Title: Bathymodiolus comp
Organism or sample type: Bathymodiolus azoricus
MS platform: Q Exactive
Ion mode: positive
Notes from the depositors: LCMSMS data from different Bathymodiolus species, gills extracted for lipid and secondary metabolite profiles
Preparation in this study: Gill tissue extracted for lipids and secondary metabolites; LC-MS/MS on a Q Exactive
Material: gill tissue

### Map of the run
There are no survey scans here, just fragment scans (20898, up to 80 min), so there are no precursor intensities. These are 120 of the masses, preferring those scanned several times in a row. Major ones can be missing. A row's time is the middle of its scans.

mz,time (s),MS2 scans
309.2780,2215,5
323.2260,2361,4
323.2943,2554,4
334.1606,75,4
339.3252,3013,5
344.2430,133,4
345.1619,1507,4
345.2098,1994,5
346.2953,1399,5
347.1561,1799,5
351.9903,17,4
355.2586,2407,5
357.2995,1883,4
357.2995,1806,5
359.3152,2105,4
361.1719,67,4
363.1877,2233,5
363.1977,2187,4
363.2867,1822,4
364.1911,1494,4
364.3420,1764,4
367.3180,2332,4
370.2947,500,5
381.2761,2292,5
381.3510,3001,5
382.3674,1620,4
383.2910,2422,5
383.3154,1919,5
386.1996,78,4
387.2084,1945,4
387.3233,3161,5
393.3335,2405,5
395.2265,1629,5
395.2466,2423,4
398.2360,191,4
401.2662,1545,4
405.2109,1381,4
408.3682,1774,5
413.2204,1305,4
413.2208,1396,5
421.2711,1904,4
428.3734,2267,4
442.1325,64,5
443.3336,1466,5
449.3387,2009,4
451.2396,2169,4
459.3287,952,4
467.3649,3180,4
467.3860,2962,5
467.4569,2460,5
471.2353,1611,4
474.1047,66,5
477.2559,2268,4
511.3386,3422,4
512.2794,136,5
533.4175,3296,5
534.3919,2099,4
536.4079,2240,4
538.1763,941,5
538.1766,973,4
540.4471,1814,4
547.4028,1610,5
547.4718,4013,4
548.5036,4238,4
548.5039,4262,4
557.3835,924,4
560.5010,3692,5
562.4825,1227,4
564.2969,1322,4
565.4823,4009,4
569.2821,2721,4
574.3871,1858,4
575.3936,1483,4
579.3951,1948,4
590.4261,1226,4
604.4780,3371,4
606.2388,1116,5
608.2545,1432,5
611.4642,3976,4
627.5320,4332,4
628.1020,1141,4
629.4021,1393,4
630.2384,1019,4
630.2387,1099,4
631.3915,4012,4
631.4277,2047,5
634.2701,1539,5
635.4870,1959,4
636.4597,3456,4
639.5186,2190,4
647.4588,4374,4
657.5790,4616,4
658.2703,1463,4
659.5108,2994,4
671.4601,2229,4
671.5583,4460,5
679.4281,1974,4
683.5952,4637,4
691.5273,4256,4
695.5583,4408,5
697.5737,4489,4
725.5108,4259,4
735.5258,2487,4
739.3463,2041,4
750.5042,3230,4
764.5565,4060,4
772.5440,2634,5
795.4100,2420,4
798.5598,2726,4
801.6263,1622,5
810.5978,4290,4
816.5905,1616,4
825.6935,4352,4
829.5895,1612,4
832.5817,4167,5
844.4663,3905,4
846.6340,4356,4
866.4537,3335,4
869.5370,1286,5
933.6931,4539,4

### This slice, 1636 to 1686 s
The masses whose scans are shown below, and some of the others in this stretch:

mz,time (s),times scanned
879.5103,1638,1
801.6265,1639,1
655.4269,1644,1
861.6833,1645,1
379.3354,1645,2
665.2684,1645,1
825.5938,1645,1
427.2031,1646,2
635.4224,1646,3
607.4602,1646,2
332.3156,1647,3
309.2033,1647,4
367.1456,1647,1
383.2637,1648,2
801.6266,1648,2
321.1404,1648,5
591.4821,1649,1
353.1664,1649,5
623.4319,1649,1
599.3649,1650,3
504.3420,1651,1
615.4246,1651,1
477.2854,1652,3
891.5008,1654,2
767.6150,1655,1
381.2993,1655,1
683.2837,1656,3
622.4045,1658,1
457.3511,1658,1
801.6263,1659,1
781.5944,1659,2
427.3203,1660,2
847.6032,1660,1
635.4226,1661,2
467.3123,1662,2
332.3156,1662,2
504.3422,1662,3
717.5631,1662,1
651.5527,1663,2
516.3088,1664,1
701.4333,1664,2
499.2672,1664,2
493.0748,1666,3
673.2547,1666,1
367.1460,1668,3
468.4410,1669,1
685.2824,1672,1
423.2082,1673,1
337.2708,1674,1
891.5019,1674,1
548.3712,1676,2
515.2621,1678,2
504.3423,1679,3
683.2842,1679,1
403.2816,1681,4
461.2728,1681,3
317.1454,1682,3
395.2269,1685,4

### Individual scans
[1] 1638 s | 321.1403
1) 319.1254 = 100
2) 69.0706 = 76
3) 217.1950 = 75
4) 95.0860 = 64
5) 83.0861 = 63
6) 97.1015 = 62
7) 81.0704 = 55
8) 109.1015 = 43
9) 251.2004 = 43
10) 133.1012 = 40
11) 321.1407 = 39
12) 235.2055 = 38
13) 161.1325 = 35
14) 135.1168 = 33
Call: By mass alone: 135.1168 C10H15+, 133.1012 C10H13+, 109.1015 C8H13+, 97.1015 C7H13+, 95.0860 C7H11+, 83.0861 C6H11+, 81.0704 C6H9+, 69.0706 C5H9+. No confident formula. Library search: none.

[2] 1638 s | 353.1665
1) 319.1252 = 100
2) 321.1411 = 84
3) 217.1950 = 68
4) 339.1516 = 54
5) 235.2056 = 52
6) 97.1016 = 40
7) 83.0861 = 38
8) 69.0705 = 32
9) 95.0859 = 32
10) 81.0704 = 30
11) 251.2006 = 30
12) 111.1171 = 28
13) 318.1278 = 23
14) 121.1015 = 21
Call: Neutral losses: CH4O to 321.1411. By mass alone: 121.1015 C9H13+, 111.1171 C8H15+, 97.1016 C7H13+, 95.0859 C7H11+, 83.0861 C6H11+, 81.0704 C6H9+, 69.0705 C5H9+. No confident formula. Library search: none.

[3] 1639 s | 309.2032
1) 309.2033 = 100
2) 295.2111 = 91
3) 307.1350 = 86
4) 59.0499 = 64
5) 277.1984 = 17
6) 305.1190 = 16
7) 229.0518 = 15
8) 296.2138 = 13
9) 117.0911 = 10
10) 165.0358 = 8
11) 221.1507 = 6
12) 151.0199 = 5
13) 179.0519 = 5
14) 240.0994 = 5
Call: Best ion formula, uncertain: C16H30NaO4+. This spectrum alone may not be enough to confirm it. Much of the strong signal is not assigned to this ion.

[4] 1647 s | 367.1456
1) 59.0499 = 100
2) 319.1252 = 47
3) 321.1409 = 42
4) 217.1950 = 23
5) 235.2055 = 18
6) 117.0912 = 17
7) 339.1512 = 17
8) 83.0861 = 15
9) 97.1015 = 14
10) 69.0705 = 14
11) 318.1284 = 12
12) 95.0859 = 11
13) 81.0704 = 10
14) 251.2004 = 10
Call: Neutral losses: CO to 339.1512, CH2O2 to 321.1409. Tentative formulas, best first: C21H20FN2O3+ 0.59; C23H24ClO2+ 0.29. The first would be C21H19FN2O3 as [M+H]+. If C21H20FN2O3+: assigned ions: 339.1512 C20H20FN2O2+, 321.1409 C20H18FN2O+, 319.1252 C20H16FN2O+, 117.0912 C6H13O2+, 97.1015 C7H13+, 95.0859 C7H11+, 83.0861 C6H11+, 81.0704 C6H9+, 69.0705 C5H9+, 59.0499 C3H7O+. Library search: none.

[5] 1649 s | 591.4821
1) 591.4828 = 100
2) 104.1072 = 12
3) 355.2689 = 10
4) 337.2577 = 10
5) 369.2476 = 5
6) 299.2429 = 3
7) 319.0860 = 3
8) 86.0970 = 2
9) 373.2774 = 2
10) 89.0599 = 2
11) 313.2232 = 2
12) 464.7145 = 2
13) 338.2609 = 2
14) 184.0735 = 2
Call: By mass alone: 104.1072 C5H14NO+, 89.0599 C4H9O2+, 86.0970 C5H12N+. Often a marker: 104.1072 (choline); isomers are possible. No confident formula. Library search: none.

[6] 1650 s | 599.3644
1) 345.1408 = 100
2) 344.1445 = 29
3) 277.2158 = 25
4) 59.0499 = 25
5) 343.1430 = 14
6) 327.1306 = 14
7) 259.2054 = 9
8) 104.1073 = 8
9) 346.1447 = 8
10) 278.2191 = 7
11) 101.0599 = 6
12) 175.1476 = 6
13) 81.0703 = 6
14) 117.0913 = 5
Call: By mass alone: 117.0913 C6H13O2+, 104.1073 C5H14NO+, 101.0599 C5H9O2+, 81.0703 C6H9+, 59.0499 C3H7O+. No confident formula. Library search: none.

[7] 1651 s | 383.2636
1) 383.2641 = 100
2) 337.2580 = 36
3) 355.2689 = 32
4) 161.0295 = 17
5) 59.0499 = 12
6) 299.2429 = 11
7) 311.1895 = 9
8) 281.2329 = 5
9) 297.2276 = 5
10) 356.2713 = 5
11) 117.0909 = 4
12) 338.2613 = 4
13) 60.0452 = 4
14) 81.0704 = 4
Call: Neutral losses: CO to 355.2689. By mass alone: 81.0704 C6H9+, 60.0452 C2H6NO+, 59.0499 C3H7O+. No confident formula. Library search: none.

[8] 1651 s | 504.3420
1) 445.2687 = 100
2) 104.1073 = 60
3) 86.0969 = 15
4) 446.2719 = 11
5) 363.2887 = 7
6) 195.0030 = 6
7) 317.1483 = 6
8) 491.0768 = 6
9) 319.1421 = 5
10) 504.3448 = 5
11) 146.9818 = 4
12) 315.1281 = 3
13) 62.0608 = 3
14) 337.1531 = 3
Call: Tentatively the lipid LPC O-16:0 (C24H52NO6P, [M+Na]+).
Peak assignments:
504.3448 = C24H52NNaO6P+ precursor
445.2687 = C21H43NaO6P+
317.1483 = C13H27NaO5P+
195.0030 = C3H9NaO6P+
146.9818 = C2H5NaO4P+
104.1073 = C5H14NO+
86.0969 = C5H12N+

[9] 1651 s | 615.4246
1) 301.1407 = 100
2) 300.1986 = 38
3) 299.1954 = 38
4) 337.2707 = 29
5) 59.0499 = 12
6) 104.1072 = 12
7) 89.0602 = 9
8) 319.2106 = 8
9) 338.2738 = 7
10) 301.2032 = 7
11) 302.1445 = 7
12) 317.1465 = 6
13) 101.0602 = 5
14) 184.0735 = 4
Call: By mass alone: 104.1072 C5H14NO+, 101.0602 C5H9O2+, 89.0602 C4H9O2+, 59.0499 C3H7O+. No confident formula. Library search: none.

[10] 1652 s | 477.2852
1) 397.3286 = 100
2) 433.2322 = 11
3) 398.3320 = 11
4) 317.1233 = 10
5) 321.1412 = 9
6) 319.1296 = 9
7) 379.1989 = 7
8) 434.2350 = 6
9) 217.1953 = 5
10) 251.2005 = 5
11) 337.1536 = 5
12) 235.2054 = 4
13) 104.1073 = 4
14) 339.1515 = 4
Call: C22H46NaO7S+; most likely C22H46O7S as [M+Na]+. No structure assigned. Likely class: Organic sulfuric acids and derivatives.
Peak assignments:
397.3286 = C22H46NaO4+
251.2005 = C16H27O2+
235.2054 = C16H27O+
217.1953 = C16H25+
Possible structures for C22H46O7S [M+Na]+ (probability):
2-[2-(2-hexadecoxyethoxy)ethoxy]ethyl hydrogen sulfate, CCCCCCCCCCCCCCCCOCCOCCOCCOS(=O)(=O)O, p=0.26
something else, p=0.74

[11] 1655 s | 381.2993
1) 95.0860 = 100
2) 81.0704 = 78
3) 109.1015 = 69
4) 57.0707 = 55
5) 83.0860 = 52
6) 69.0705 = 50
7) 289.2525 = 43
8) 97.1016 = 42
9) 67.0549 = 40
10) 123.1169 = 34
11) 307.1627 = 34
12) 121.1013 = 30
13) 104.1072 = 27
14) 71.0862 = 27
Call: Tentatively the lipid MG 20:3 (C23H40O4, [M+H]+).
Peak assignments:
289.2525 = C20H33O+
123.1169 = C9H15+
121.1013 = C9H13+
109.1015 = C8H13+
97.1016 = C7H13+
95.0860 = C7H11+
83.0860 = C6H11+
81.0704 = C6H9+
71.0862 = C5H11+
69.0705 = C5H9+
67.0549 = C5H7+
57.0707 = C4H9+

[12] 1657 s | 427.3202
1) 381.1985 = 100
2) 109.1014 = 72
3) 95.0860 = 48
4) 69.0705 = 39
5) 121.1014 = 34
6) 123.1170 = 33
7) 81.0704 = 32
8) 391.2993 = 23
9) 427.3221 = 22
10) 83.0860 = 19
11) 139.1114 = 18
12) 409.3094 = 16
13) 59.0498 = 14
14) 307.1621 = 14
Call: Ion formula C28H43O3+; adduct and structure open.
Peak assignments:
427.3221 = C28H43O3+ precursor
391.2993 = C28H39O+
139.1114 = C9H15O+
123.1170 = C9H15+
121.1014 = C9H13+
109.1014 = C8H13+
95.0860 = C7H11+
83.0860 = C6H11+
81.0704 = C6H9+
69.0705 = C5H9+
59.0498 = C3H7O+

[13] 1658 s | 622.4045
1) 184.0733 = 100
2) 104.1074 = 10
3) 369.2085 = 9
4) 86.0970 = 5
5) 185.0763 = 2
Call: C31H61NO9P+; most likely C31H61NO9P as [M]+. No structure assigned. Likely class: Glycerophospholipids.
Peak assignments:
184.0733 = C5H15NO4P+
104.1074 = C5H14NO+
86.0970 = C5H12N+

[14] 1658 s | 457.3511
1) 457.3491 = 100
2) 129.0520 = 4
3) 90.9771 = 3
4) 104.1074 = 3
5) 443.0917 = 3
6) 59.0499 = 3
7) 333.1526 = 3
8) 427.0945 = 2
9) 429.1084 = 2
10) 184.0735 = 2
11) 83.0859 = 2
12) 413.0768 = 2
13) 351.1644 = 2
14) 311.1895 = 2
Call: By mass alone: 104.1074 C5H14NO+, 83.0859 C6H11+, 59.0499 C3H7O+. Often a marker: 104.1074 (choline); isomers are possible. No confident formula. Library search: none.

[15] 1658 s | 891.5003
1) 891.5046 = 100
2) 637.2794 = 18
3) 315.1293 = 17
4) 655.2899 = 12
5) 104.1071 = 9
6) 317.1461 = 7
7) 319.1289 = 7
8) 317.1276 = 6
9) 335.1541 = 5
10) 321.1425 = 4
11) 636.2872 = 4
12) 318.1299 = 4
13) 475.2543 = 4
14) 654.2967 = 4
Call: By mass alone: 104.1071 C5H14NO+. Often a marker: 104.1071 (choline); isomers are possible. No confident formula. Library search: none.

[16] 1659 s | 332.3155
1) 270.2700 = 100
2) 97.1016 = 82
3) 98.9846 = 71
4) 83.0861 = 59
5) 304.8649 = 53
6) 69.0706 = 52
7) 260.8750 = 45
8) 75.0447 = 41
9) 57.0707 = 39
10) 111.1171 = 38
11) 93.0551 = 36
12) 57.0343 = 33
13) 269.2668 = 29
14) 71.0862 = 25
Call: Best ion formula, uncertain: C19H42NO3+.
Peak assignments:
111.1171 = C8H15+
97.1016 = C7H13+
93.0551 = C3H9O3+
83.0861 = C6H11+
75.0447 = C3H7O2+
71.0862 = C5H11+
69.0706 = C5H9+
57.0707 = C4H9+
57.0343 = C3H5O+

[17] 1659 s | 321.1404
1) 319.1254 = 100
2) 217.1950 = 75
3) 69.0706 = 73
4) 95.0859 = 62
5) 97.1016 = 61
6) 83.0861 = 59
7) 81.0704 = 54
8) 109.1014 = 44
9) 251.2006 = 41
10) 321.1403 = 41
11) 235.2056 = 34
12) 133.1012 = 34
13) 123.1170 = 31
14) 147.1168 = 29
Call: By mass alone: 133.1012 C10H13+, 123.1170 C9H15+, 109.1014 C8H13+, 97.1016 C7H13+, 95.0859 C7H11+, 83.0861 C6H11+, 81.0704 C6H9+, 69.0706 C5H9+. No confident formula. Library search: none.

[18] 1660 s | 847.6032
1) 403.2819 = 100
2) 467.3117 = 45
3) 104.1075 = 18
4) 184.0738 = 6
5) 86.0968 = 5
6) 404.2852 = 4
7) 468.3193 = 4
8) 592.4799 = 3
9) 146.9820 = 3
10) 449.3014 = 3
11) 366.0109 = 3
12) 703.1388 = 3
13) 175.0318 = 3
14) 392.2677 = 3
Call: Best ion formula, uncertain: C48H83N2O10+.
Peak assignments:
467.3117 = C25H43N2O6+
403.2819 = C20H39N2O6+
104.1075 = C5H14NO+
86.0968 = C5H12N+

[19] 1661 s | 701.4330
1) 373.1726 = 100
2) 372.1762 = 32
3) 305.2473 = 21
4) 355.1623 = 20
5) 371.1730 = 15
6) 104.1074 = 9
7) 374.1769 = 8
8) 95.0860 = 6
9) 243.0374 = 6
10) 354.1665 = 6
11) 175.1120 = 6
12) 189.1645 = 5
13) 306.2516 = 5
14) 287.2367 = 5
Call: By mass alone: 104.1074 C5H14NO+, 95.0860 C7H11+. No confident formula. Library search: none.

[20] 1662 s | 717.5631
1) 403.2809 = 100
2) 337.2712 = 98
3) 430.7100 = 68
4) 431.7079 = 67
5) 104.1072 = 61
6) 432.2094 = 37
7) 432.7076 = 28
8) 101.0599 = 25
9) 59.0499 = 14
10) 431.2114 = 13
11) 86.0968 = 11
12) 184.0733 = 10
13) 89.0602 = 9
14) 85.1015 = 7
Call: By mass alone: 104.1072 C5H14NO+, 101.0599 C5H9O2+, 89.0602 C4H9O2+, 86.0968 C5H12N+, 85.1015 C6H13+, 59.0499 C3H7O+. Often a marker: 104.1072 (choline); isomers are possible. No confident formula. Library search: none.

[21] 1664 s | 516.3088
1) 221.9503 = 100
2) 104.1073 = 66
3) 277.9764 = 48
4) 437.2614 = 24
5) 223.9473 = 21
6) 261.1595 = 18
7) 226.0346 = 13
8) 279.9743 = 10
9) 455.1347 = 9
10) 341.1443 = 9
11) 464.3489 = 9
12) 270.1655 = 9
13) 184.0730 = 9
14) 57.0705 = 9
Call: By mass alone: 104.1073 C5H14NO+, 57.0705 C4H9+. Often a marker: 104.1073 (choline); isomers are possible. No confident formula. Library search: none.

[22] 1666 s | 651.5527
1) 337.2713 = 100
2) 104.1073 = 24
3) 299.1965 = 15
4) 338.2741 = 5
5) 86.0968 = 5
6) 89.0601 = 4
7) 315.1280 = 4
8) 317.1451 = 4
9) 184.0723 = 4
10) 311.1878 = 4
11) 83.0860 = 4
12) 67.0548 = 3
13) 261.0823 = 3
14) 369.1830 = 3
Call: C38H76NaO6+; most likely C19H38O3 as [2M+Na]+. No structure assigned. This ion alone may not settle the call.
Peak assignments:
337.2713 = C19H38NaO3+

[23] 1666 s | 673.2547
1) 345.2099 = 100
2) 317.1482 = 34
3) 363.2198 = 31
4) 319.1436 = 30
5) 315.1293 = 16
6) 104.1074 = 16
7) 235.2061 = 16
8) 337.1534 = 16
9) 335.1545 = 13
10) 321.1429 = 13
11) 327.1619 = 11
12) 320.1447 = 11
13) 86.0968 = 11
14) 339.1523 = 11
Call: By mass alone: 104.1074 C5H14NO+, 86.0968 C5H12N+. Often a marker: 104.1074 (choline); isomers are possible. No confident formula. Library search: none.

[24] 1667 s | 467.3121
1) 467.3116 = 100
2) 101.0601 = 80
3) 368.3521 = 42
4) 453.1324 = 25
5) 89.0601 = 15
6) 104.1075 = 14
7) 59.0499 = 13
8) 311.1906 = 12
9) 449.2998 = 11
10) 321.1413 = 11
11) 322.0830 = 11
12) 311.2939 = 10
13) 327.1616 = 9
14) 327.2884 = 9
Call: By mass alone: 104.1075 C5H14NO+, 101.0601 C5H9O2+, 89.0601 C4H9O2+, 59.0499 C3H7O+. Often a marker: 104.1075 (choline), 89.0601 (polyethylene glycol unit); isomers are possible. No confident formula. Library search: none.

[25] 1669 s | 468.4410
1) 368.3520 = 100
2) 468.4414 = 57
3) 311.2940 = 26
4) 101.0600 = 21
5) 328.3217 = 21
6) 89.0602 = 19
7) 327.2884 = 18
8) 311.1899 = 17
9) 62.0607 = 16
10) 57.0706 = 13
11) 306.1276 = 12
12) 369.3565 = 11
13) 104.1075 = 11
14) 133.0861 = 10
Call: Tentatively CCCCCCCCCCCCCCCCCC(=O)OCCN1C(C)(C)CC(O)CC1(C)C or a related isomer (C29H57NO3, [M+H]+).
Peak assignments:
468.4414 = C29H58NO3+ precursor
368.3520 = C23H46NO2+
328.3217 = C20H42NO2+
311.2940 = C20H39O2+
104.1075 = C5H14NO+
101.0600 = C5H9O2+
62.0607 = C2H8NO+
57.0706 = C4H9+

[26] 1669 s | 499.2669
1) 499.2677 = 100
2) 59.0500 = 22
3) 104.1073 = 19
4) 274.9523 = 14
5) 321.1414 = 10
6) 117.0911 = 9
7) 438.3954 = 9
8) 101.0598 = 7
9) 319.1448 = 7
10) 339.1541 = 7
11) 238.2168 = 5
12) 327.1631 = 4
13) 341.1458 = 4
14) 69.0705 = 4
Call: By mass alone: 117.0911 C6H13O2+, 104.1073 C5H14NO+, 101.0598 C5H9O2+, 69.0705 C5H9+, 59.0500 C3H7O+. Often a marker: 104.1073 (choline); isomers are possible. No confident formula. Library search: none.

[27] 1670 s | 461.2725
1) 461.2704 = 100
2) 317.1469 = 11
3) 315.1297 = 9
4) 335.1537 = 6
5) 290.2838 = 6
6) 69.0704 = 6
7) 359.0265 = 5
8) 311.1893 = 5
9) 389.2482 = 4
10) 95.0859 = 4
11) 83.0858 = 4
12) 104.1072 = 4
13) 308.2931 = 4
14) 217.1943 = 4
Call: By mass alone: 104.1072 C5H14NO+, 95.0859 C7H11+, 83.0858 C6H11+, 69.0704 C5H9+. Often a marker: 104.1072 (choline); isomers are possible. No confident formula. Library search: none.

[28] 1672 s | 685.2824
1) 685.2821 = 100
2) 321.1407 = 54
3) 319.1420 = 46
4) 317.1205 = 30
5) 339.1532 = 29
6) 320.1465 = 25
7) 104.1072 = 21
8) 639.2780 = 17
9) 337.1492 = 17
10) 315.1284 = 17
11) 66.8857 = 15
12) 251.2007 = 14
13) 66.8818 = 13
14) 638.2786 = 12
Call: Neutral losses: CH2O2 to 639.2780. By mass alone: 104.1072 C5H14NO+. Often a marker: 104.1072 (choline); isomers are possible. Tentative formulas, best first: C31H45N2O15+ 0.37. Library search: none.

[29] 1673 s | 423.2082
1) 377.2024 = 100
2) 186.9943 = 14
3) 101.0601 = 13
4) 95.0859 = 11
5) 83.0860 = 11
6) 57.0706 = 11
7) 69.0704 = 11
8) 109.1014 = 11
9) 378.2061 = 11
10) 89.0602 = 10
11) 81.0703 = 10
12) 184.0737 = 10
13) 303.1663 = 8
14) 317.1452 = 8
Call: By mass alone: 109.1014 C8H13+, 101.0601 C5H9O2+, 95.0859 C7H11+, 89.0602 C4H9O2+, 83.0860 C6H11+, 81.0703 C6H9+, 69.0704 C5H9+, 57.0706 C4H9+. No confident formula. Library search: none.

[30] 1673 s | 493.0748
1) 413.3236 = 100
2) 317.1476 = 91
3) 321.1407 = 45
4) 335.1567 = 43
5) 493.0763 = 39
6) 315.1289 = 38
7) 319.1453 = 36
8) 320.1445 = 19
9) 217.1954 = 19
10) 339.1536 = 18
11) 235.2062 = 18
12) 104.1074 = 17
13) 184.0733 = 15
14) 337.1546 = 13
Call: By mass alone: 104.1074 C5H14NO+. Often a marker: 104.1074 (choline); isomers are possible. No confident formula. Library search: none.

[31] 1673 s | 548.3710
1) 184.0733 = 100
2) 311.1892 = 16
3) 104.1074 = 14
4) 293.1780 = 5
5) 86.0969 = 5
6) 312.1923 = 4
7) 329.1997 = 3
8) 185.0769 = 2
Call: Lipid: LPC 20:2 (C28H54NO7P, [M+H]+).
Peak assignments:
184.0733 = C5H15NO4P+
104.1074 = C5H14NO+
86.0969 = C5H12N+

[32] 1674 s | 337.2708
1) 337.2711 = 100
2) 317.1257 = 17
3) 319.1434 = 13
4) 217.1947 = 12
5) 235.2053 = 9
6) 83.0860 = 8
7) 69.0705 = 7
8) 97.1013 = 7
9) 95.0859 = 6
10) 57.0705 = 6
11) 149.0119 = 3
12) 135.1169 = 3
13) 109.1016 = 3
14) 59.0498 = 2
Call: By mass alone: 135.1169 C10H15+, 109.1016 C8H13+, 97.1013 C7H13+, 95.0859 C7H11+, 83.0860 C6H11+, 69.0705 C5H9+, 59.0498 C3H7O+, 57.0705 C4H9+. No confident formula. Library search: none.

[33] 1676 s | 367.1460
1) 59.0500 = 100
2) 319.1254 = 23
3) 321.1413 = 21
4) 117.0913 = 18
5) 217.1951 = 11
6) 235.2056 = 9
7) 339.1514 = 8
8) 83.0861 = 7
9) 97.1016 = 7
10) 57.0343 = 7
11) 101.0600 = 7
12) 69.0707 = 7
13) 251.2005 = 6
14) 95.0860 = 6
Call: Neutral losses: CH2O2 to 321.1413. By mass alone: 117.0913 C6H13O2+, 101.0600 C5H9O2+, 97.1016 C7H13+, 95.0860 C7H11+, 83.0861 C6H11+, 69.0707 C5H9+, 59.0500 C3H7O+, 57.0343 C3H5O+. Tentative formulas, best first: C21H20FN2O3+ 0.48; C23H24ClO2+ 0.24. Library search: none.

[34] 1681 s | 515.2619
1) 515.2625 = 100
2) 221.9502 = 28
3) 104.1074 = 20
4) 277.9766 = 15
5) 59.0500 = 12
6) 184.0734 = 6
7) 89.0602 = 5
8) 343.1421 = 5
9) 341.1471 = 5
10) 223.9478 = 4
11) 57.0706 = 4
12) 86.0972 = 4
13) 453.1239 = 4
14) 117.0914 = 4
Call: By mass alone: 117.0914 C6H13O2+, 104.1074 C5H14NO+, 89.0602 C4H9O2+, 86.0972 C5H12N+, 59.0500 C3H7O+, 57.0706 C4H9+. Often a marker: 104.1074 (choline), 89.0602 (polyethylene glycol unit); isomers are possible. No confident formula. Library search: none.

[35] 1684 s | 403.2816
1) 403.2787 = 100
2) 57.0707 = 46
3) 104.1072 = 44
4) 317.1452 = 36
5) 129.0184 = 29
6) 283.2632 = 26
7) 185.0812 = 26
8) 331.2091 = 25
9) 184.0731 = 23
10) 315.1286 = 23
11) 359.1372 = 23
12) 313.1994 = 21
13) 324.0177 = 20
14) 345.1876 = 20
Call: By mass alone: 104.1072 C5H14NO+, 57.0707 C4H9+. Often a marker: 104.1072 (choline); isomers are possible. No confident formula. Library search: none.

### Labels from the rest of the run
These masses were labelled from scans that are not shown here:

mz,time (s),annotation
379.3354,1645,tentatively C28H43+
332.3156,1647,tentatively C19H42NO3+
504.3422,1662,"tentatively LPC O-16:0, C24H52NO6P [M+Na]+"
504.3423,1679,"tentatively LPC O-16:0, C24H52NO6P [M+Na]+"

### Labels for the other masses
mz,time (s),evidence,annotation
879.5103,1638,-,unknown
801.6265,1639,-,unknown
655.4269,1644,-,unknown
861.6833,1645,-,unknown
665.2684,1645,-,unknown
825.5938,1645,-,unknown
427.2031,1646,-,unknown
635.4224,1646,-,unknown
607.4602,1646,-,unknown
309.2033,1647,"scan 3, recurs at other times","tentatively C16H30NaO4+ (the spectrum may be mixed) (perhaps background, or a peak's tail)"
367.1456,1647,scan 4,unknown
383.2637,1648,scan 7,unknown
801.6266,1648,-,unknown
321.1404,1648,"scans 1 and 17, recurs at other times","unknown (perhaps background, or a peak's tail)"
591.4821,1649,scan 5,unknown
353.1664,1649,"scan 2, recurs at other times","unknown (perhaps background, or a peak's tail)"
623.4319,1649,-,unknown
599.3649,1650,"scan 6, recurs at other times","unknown (perhaps background, or a peak's tail)"
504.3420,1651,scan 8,"tentatively LPC O-16:0, C24H52NO6P [M+Na]+"
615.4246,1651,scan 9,unknown
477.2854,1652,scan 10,probably C22H46O7S [M+Na]+
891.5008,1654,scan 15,unknown
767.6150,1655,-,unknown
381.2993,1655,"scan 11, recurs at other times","tentatively MG 20:3, C23H40O4 [M+H]+ (perhaps background, or a peak's tail)"
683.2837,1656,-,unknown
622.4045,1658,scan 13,probably C31H61NO9P [M]+
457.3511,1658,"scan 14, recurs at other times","unknown (perhaps background, or a peak's tail)"
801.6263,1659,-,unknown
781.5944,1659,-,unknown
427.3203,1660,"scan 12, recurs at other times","C28H43O3+ (perhaps background, or a peak's tail)"
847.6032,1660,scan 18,tentatively C48H83N2O10+
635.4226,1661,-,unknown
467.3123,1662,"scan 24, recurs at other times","unknown (perhaps background, or a peak's tail)"
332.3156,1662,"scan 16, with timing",probably [M+NH4]+ of the molecule that gives 651.5527 (C19H38O3)
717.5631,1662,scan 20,unknown
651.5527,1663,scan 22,probably C19H38O3 [2M+Na]+
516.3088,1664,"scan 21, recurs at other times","unknown (perhaps background, or a peak's tail)"
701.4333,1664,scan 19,unknown
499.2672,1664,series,"likely an ethoxylated polymer, in a series with steps of C2H4O"
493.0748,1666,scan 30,unknown
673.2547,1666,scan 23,unknown
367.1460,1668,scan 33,unknown
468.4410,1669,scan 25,"tentatively CCCCCCCCCCCCCCCCCC(=O)OCCN1C(C)(C)CC(O)CC1(C)C or an isomer, C29H57NO3 [M+H]+, usually a lab contaminant"
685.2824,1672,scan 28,unknown
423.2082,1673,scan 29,unknown
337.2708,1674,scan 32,unknown
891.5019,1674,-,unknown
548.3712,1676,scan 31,"LPC 20:2, C28H54NO7P [M+H]+"
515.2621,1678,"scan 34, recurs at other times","unknown (perhaps background, or a peak's tail)"
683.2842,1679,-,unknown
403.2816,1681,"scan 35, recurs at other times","unknown (perhaps background, or a peak's tail)"
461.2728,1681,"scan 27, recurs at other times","unknown (perhaps background, or a peak's tail)"
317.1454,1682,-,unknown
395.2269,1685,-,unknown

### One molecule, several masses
- At 1663 s, 2 masses probably come from one molecule, C19H38O3: 651.5527 [2M+Na]+ and 332.3156 [M+NH4]+.